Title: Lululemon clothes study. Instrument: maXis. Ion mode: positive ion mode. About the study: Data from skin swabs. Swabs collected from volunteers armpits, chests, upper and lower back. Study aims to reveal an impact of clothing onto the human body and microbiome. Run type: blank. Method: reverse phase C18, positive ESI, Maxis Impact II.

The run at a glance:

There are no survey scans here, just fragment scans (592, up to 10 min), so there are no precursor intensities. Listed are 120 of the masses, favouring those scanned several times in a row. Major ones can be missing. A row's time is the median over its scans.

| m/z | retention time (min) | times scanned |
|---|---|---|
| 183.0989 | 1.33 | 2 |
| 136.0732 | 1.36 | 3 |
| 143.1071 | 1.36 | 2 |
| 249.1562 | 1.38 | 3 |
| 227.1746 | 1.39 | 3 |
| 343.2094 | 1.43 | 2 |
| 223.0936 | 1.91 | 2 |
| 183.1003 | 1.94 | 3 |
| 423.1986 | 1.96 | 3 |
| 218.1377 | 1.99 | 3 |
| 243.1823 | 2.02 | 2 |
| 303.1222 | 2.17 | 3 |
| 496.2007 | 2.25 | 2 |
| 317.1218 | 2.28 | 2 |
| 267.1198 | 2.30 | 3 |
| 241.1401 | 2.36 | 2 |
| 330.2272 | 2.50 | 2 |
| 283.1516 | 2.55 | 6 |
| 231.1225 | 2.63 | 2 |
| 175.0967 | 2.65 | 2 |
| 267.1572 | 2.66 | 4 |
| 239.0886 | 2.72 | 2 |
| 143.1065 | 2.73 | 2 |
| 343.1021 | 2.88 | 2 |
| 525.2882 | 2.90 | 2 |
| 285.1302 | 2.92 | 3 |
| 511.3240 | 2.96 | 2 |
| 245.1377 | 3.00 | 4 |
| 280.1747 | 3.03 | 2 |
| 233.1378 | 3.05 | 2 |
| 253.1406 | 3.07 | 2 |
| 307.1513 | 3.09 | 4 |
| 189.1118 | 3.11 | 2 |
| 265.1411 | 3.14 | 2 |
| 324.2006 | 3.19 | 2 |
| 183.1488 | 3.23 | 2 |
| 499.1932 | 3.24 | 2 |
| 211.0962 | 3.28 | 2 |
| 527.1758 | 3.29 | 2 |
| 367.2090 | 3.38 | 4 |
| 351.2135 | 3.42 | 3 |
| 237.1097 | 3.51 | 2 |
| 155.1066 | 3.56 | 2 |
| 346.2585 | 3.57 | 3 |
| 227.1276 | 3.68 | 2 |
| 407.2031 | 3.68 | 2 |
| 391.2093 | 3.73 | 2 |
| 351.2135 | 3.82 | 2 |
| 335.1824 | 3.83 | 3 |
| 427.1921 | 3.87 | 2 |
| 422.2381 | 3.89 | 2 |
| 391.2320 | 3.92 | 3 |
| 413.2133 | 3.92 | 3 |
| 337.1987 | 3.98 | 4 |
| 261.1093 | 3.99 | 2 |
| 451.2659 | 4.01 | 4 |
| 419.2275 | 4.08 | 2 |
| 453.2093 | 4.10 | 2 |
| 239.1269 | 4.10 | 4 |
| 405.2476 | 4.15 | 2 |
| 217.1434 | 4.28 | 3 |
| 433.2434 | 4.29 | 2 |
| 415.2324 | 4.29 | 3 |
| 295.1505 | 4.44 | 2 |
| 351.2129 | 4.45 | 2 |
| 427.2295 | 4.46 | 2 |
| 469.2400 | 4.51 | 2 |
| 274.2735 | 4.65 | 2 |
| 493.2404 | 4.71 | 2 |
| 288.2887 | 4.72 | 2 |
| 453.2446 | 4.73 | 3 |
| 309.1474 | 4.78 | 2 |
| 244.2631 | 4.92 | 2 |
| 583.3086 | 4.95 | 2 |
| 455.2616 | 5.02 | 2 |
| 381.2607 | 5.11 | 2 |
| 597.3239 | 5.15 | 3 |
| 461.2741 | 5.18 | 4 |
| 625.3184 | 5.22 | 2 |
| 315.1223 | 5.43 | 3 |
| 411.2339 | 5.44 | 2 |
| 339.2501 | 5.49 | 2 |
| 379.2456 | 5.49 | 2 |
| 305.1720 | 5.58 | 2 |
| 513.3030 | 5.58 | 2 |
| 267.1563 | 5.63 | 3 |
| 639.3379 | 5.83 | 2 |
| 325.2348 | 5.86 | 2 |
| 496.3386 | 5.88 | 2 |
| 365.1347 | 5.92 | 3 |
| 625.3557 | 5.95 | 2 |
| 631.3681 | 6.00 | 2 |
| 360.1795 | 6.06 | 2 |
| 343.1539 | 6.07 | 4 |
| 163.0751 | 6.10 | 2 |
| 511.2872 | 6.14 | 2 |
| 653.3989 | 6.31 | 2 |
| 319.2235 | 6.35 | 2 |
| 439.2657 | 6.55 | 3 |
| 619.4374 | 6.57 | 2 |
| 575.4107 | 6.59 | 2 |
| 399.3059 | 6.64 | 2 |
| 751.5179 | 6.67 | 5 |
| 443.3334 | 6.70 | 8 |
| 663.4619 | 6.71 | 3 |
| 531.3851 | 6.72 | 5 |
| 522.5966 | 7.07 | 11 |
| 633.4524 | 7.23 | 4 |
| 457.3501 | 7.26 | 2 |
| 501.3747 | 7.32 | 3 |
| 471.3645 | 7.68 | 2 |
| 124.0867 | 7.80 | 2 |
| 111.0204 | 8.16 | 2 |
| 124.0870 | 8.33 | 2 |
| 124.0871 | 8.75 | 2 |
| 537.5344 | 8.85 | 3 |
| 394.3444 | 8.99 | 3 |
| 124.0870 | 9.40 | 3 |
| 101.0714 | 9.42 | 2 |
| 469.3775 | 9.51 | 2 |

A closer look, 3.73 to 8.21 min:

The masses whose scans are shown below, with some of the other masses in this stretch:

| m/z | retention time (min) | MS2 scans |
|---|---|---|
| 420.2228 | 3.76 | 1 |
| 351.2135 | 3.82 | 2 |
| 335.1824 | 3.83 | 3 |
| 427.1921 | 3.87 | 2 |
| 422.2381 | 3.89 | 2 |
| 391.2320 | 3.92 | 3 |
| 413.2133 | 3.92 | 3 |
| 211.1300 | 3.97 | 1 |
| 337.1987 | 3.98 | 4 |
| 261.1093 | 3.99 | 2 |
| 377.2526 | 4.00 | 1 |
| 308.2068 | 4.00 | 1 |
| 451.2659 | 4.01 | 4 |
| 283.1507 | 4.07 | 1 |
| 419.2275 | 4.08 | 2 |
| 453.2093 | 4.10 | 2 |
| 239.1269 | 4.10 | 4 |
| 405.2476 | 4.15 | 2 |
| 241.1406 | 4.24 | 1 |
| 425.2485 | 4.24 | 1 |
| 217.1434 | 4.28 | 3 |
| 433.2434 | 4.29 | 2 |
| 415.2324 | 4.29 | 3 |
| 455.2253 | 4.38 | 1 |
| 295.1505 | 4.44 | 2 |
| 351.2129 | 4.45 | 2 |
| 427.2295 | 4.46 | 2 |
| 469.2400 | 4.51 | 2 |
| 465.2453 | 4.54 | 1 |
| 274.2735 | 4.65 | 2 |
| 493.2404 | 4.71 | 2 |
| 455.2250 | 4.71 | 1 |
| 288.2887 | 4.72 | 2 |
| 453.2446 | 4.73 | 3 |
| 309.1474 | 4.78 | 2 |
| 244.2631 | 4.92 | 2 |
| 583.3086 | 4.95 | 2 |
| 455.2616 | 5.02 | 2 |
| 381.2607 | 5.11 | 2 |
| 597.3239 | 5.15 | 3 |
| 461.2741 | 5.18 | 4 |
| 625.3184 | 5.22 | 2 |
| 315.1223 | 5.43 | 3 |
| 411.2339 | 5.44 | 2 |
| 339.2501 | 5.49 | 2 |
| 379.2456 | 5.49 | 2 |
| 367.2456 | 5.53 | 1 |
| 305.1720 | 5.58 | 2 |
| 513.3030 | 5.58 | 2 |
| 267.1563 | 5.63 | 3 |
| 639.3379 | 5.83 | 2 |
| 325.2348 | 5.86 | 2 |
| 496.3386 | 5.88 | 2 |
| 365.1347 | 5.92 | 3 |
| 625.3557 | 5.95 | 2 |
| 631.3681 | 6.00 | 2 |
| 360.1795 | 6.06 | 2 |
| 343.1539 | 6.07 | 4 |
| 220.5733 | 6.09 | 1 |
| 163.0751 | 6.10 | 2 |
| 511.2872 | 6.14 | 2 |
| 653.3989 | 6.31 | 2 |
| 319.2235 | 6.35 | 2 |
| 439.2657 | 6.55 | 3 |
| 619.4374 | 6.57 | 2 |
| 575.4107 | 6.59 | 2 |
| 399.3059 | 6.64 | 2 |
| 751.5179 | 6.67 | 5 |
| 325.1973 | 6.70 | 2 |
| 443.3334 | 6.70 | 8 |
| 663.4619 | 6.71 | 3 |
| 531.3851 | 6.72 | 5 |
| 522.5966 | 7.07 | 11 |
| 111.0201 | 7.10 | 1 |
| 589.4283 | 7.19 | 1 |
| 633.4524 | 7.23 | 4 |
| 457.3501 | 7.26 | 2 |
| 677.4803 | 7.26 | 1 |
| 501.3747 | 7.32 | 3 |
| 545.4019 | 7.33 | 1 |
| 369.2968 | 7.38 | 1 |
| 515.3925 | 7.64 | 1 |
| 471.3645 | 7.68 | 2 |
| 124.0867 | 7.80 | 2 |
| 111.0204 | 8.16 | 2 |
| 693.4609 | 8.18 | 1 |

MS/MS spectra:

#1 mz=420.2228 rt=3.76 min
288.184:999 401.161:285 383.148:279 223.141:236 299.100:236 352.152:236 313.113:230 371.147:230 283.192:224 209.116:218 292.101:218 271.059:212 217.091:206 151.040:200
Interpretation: Tentative formulas, best first: C19H34NO9+ 0.24. Losses from the precursor: C5H8O4 to 288.184.

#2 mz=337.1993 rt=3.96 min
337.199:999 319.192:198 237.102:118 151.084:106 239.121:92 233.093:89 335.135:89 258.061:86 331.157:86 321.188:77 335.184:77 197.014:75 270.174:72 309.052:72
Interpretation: Ion formula probably C15H25N6O3+. This scan alone may not settle the call.

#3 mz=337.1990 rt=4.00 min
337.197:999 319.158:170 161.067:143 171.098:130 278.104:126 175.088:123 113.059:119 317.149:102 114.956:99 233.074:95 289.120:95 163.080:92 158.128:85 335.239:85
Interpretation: Ion formula probably C15H25N6O3+. This scan alone may not settle the call.

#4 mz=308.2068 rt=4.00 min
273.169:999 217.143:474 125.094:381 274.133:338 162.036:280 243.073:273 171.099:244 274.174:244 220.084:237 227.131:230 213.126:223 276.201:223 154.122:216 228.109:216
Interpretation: Losses from the precursor: H2O + NH3 to 273.169, C3H9NO2 to 217.143.

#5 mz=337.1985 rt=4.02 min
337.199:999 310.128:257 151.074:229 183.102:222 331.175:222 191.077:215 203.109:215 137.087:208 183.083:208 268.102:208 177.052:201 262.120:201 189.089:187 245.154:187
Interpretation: Ion formula probably C15H25N6O3+. This scan alone may not settle the call.

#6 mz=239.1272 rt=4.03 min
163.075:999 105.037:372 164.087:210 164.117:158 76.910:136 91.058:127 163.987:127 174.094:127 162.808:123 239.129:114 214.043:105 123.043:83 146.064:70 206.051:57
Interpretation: Ion formula C13H19O4+; adduct and structure open. This scan alone may not settle the call. Much of the strong signal is not assigned to this ion.

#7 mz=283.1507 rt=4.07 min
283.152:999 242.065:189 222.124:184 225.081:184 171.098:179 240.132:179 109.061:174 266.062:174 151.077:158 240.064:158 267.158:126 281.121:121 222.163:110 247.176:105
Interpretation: Losses from the precursor: HCl to 247.176.

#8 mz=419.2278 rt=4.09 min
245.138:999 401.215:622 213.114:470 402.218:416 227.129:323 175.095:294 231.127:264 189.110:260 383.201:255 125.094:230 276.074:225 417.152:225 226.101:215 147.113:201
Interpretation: Ion formula probably C20H35O9+. This scan alone may not settle the call.

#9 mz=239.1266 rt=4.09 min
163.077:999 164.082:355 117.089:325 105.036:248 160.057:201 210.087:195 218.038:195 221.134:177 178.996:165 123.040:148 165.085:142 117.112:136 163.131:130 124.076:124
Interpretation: Ion formula probably C13H19O4+. This scan alone may not settle the call. Much of the strong signal is not assigned to this ion.

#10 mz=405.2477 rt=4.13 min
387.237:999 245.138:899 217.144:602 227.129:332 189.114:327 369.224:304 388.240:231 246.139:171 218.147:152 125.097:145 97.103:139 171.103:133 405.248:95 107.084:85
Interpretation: Ion formula probably C20H37O8+.
Annotated peaks:
97.103 C7H13+
107.084 C8H11+
125.097 C8H13O+
171.103 C9H15O3+
189.114 C9H17O4+
217.144 C11H21O4+
227.129 C12H19O4+
245.138 C12H21O5+
369.224 C20H33O6+ (2 H2O lost)
387.237 C20H35O7+ (H2O lost)
405.248 C20H37O8+ precursor

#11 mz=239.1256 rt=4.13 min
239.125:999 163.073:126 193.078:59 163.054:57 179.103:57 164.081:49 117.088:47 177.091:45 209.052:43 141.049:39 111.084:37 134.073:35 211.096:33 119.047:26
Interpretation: Ion formula probably C13H19O4+. This scan alone may not settle the call.

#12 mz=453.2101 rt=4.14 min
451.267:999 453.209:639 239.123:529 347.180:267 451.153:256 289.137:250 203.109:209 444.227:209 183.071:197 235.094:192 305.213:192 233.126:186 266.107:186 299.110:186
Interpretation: Ion formula probably C21H34NaO9+. Another ion of the same compound would help confirm this.

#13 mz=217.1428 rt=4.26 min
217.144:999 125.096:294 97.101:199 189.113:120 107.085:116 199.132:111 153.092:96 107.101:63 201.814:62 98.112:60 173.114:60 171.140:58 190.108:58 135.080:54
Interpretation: Tentatively azelaic acid monoethyl ester, CCOC(=O)CCCCCCCC(=O)O (C11H20O4, [M+H]+). This scan alone may not settle the call.
Candidates for C11H20O4 [M+H]+, with the chance of each:
azelaic acid monoethyl ester, CCOC(=O)CCCCCCCC(=O)O 0.65
not listed 0.35
Annotated peaks:
97.101 C7H13+
107.085 C8H11+
125.096 C8H13O+ (C3H8O3 lost)
135.080 C9H11O+
153.092 C9H13O2+
189.113 C9H17O4+ (C2H4 lost)
199.132 C11H19O3+ (H2O lost)
217.144 C11H21O4+ precursor

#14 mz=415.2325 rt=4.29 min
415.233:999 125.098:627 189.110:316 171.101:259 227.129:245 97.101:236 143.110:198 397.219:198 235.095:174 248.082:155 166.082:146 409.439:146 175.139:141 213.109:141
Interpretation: Ion formula C21H35O8+; adduct and structure open. This scan alone may not settle the call.

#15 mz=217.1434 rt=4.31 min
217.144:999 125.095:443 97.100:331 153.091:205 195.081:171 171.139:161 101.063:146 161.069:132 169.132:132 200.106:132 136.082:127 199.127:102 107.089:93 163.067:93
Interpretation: Ion C11H21O4+, likely [M+H]+ of C11H20O4; structure open.
Candidates for C11H20O4 [M+H]+, with the chance of each:
azelaic acid monoethyl ester, CCOC(=O)CCCCCCCC(=O)O 0.14
Dimethyl azelate, COC(=O)CCCCCCCC(=O)OC 0.04
not listed 0.82
Annotated peaks:
97.100 C7H13+
125.095 C8H13O+ (C3H8O3 lost)
153.091 C9H13O2+
171.139 C10H19O2+ (CH2O2 lost)
217.144 C11H21O4+ precursor

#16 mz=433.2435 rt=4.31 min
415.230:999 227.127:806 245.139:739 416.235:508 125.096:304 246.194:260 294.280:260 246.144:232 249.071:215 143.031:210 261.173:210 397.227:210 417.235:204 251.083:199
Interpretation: Ion formula probably C21H37O9+.

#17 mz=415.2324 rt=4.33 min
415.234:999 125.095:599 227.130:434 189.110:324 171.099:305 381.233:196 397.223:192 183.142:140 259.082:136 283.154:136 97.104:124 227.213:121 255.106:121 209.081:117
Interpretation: Ion formula probably C21H35O8+. May be an in-source fragment.

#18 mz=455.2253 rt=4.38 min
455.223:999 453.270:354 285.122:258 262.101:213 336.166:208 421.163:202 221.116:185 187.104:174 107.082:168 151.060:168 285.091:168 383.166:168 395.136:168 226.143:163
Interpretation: Ion formula probably C21H36NaO9+. Another ion of the same compound would help confirm this.

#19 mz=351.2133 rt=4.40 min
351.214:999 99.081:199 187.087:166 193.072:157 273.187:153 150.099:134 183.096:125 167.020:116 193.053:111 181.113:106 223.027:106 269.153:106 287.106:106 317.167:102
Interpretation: Ion formula probably C20H31O5+. This scan alone may not settle the call.

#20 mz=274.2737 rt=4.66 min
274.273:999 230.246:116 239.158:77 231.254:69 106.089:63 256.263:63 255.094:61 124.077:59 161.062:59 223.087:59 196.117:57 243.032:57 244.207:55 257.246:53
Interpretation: Ion formula C16H36NO2+; adduct and structure open.

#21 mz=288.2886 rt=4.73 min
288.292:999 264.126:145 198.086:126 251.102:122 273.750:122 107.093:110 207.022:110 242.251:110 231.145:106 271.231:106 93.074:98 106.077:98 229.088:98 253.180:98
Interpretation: Ion formula probably C17H38NO2+. This scan alone may not settle the call.

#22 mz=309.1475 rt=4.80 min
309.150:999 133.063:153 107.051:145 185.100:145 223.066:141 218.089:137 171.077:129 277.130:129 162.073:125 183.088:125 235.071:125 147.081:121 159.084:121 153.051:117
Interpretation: Ion formula probably C20H21O3+. This scan alone may not settle the call.

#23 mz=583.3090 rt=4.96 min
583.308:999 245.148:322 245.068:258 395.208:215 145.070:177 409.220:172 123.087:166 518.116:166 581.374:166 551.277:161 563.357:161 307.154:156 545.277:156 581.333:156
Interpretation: Ion formula probably C28H48NaO11+. Another ion of the same compound would help confirm this.

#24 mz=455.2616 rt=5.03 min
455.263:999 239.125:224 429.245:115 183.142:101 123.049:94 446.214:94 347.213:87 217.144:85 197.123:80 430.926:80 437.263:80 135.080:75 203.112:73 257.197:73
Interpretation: Unassigned.

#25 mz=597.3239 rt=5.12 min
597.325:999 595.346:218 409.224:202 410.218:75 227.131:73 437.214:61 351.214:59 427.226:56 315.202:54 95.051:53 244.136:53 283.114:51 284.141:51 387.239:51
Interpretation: Ion formula C29H50NaO11+; adduct and structure open. Another ion of the same compound would help confirm this.
Annotated peaks:
427.226 C20H36NaO8+
437.214 C21H34NaO8+
597.325 C29H50NaO11+ precursor

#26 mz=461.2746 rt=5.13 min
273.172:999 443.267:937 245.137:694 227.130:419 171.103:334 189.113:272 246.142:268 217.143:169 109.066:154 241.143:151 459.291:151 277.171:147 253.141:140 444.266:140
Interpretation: Ion C23H41O9+, likely [M+H]+ of C23H40O9; structure open. This scan alone may not settle the call.
Annotated peaks:
109.066 C7H9O+
171.103 C9H15O3+
189.113 C9H17O4+
217.143 C11H21O4+
227.130 C12H19O4+
241.143 C13H21O4+
245.137 C12H21O5+
253.141 C14H21O4+
273.172 C14H25O5+
443.267 C23H39O8+ (H2O lost)

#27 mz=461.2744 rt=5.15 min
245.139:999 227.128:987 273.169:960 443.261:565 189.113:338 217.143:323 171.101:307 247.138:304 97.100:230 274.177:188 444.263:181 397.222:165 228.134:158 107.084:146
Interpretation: Ion C23H41O9+, likely [M+H]+ of C23H40O9; structure open. This scan alone may not settle the call.
Annotated peaks:
97.100 C7H13+
107.084 C8H11+
171.101 C9H15O3+
189.113 C9H17O4+
217.143 C11H21O4+
227.128 C12H19O4+
245.139 C12H21O5+
273.169 C14H25O5+
397.222 C21H33O7+
443.261 C23H39O8+ (H2O lost)

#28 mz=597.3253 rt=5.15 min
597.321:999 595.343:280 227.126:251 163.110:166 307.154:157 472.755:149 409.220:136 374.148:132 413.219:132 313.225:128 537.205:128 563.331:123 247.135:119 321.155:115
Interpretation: Ion formula C29H50NaO11+; adduct and structure open. Another ion of the same compound would help confirm this.
Annotated peaks:
247.135 C15H19O3+
597.321 C29H50NaO11+ precursor

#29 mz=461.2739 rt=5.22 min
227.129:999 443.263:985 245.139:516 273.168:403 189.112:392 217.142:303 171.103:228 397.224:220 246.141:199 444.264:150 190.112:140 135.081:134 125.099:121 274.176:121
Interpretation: Ion C23H41O9+, likely [M+H]+ of C23H40O9; structure open.
Annotated peaks:
135.081 C9H11O+
171.103 C9H15O3+
189.112 C9H17O4+
217.142 C11H21O4+
227.129 C12H19O4+
245.139 C12H21O5+
273.168 C14H25O5+
397.224 C21H33O7+
443.263 C23H39O8+ (H2O lost)

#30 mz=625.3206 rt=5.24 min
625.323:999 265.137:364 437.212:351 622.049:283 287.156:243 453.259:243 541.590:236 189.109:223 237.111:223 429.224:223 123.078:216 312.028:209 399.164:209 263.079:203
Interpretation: Ion formula C30H50NaO12+; adduct and structure open. Another ion of the same compound would help confirm this.
Annotated peaks:
123.078 C6H12NaO+
263.079 C10H15O8+
429.224 C23H34NaO6+
453.259 C28H37O5+
625.323 C30H50NaO12+ precursor

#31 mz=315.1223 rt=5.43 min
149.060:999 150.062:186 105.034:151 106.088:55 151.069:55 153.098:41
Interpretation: [M+H]+ of C18H18O5, probably Diethylene glycol dibenzoate, O=C(OCCOCCOC(=O)c1ccccc1)c1ccccc1. This scan alone may not settle the call.
Candidates for C18H18O5 [M+H]+, with the chance of each:
Diethylene glycol dibenzoate, O=C(OCCOCCOC(=O)c1ccccc1)c1ccccc1 0.83
not listed 0.17
Annotated peaks:
105.034 C7H5O+ benzoyl
149.060 C9H9O2+ (piece *CCOC(=O)c1ccccc1)

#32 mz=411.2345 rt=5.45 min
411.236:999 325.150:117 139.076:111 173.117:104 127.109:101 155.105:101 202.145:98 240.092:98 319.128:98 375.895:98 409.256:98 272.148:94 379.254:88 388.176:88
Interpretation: Ion formula C20H36NaO7+; adduct and structure open. Another ion of the same compound would help confirm this.

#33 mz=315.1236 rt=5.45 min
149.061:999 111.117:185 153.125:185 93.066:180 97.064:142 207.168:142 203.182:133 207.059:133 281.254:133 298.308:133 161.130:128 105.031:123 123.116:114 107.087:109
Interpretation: Ion formula probably C18H19O5+. This scan alone may not settle the call. Much of the strong signal is not assigned to this ion.

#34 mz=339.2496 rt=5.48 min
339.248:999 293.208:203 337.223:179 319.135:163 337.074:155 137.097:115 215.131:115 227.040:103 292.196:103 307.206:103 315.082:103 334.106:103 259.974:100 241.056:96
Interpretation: Ion formula probably C18H36NaO4+. Another ion of the same compound would help confirm this.

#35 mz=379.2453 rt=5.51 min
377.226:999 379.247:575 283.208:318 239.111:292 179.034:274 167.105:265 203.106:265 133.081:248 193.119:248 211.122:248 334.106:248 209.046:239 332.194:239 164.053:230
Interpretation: Ion formula probably C20H36NaO5+. Another ion of the same compound would help confirm this. Much of the strong signal is not assigned to this ion.

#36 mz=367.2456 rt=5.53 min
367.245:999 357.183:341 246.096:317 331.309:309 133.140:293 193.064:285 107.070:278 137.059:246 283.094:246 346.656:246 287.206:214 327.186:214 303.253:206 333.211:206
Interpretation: By mass alone: 107.070 C4H11O3+.

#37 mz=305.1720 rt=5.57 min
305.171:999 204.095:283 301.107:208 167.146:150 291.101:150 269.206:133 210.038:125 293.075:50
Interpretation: Ion formula probably C16H26NaO4+. Another ion of the same compound would help confirm this.

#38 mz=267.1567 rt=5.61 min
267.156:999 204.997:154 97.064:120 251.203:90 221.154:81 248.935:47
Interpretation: Ion formula C13H24NaO4+; adduct and structure open. Another ion of the same compound would help confirm this.

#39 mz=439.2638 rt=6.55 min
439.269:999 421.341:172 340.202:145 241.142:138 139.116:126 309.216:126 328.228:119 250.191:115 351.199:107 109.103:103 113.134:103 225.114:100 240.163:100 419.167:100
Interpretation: By mass alone: 113.134 C8H17+, 109.103 C8H13+.

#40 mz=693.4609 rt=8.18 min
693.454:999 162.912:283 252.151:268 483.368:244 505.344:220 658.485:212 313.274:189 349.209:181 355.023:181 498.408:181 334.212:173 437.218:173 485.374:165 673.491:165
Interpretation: Ion formula probably C37H66NaO10+. Another ion of the same compound would help confirm this.

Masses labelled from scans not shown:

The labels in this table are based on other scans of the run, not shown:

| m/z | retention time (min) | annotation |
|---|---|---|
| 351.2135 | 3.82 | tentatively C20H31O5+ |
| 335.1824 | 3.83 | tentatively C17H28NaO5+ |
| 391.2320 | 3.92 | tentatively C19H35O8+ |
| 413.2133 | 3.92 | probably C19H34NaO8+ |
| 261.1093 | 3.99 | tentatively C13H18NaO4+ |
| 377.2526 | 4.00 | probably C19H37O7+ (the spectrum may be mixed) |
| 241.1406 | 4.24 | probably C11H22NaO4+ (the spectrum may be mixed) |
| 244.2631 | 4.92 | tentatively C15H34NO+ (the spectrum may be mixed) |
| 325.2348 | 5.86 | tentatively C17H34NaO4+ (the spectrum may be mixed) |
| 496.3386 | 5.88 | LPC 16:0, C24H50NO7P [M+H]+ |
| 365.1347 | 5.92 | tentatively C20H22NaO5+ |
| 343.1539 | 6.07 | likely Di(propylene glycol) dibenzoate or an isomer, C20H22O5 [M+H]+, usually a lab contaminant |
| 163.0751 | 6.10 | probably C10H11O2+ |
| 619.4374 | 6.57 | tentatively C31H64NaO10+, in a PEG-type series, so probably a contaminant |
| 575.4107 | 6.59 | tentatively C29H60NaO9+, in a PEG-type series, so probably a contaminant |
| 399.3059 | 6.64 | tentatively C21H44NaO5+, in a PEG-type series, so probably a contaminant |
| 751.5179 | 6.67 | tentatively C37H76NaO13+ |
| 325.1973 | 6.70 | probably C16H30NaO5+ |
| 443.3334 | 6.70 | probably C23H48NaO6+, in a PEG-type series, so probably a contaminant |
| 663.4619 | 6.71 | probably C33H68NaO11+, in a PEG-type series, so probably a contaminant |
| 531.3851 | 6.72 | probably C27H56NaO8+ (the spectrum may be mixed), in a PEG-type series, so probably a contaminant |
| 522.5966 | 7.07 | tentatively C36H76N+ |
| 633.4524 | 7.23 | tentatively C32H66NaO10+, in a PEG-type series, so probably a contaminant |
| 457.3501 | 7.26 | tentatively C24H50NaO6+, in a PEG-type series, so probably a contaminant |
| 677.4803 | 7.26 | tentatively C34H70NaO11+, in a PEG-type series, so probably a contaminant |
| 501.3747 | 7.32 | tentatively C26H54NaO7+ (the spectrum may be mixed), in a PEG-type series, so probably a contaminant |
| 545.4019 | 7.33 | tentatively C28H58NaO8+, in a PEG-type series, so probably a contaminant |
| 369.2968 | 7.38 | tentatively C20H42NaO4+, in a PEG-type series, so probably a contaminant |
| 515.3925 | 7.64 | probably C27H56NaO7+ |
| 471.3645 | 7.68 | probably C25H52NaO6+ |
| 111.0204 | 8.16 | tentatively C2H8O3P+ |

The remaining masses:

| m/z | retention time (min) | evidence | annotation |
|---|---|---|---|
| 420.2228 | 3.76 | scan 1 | not assigned |
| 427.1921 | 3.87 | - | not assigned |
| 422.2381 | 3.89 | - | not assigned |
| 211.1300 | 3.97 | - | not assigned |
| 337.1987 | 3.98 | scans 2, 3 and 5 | tentatively C15H25N6O3+ |
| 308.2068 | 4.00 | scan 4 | not assigned |
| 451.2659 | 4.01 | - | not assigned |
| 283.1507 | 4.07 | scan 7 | not assigned |
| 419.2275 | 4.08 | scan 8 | tentatively C20H35O9+ |
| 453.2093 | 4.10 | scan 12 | tentatively C21H34NaO9+ |
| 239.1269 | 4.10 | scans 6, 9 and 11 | probably C13H19O4+ (the spectrum may be mixed) |
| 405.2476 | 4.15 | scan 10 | tentatively C20H37O8+ |
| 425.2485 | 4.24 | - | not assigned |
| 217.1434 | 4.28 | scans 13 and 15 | tentatively azelaic acid monoethyl ester, C11H20O4 [M+H]+ |
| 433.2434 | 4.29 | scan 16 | tentatively C21H37O9+ |
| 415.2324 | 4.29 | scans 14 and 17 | probably C21H35O8+ |
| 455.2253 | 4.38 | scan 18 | tentatively C21H36NaO9+ |
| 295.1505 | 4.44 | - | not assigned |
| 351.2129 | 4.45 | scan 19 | tentatively C20H31O5+ |
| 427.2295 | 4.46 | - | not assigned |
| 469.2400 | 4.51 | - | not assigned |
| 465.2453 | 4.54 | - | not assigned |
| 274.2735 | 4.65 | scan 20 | probably C16H36NO2+ |
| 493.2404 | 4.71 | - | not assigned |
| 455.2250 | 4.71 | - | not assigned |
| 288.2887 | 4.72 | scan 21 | tentatively C17H38NO2+ |
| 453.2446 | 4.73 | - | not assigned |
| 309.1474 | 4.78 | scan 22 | tentatively C20H21O3+ |
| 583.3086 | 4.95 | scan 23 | tentatively C28H48NaO11+ |
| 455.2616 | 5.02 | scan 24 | not assigned |
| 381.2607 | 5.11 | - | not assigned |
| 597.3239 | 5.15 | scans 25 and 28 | probably C29H50NaO11+ |
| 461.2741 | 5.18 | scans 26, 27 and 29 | probably C23H40O9 [M+H]+ |
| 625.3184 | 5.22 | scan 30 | probably C30H50NaO12+ |
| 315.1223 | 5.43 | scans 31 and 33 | likely Diethylene glycol dibenzoate, C18H18O5 [M+H]+, usually a lab contaminant |
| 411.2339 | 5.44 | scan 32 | probably C20H36NaO7+ |
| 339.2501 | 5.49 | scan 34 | tentatively C18H36NaO4+ |
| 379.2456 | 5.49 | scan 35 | tentatively C20H36NaO5+ (the spectrum may be mixed) |
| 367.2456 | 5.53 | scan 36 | not assigned |
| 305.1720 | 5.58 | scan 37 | tentatively C16H26NaO4+ |
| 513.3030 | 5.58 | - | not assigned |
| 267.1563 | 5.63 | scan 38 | probably C13H24NaO4+ |
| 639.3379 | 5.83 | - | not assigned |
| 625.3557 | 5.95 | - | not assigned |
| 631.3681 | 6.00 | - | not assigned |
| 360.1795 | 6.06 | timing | probably [M+NH4]+ of the molecule that gives 343.1539 (likely Di(propylene glycol) dibenzoate or an isomer), usually a lab contaminant |
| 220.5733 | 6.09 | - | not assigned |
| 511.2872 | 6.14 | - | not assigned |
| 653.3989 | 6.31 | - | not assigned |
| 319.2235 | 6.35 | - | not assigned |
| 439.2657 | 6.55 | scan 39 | not assigned |
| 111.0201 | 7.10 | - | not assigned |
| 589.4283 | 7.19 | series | likely a PEG-type polymer or detergent, one of a series 44.026 Da apart in neutral mass |
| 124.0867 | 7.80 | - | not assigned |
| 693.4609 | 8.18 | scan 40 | tentatively C37H66NaO10+ |

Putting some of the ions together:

- At 6.07 min, 2 masses probably come from one molecule, likely Di(propylene glycol) dibenzoate or an isomer (C20H22O5), usually a lab contaminant: 343.1539 [M+H]+ and 360.1795 [M+NH4]+.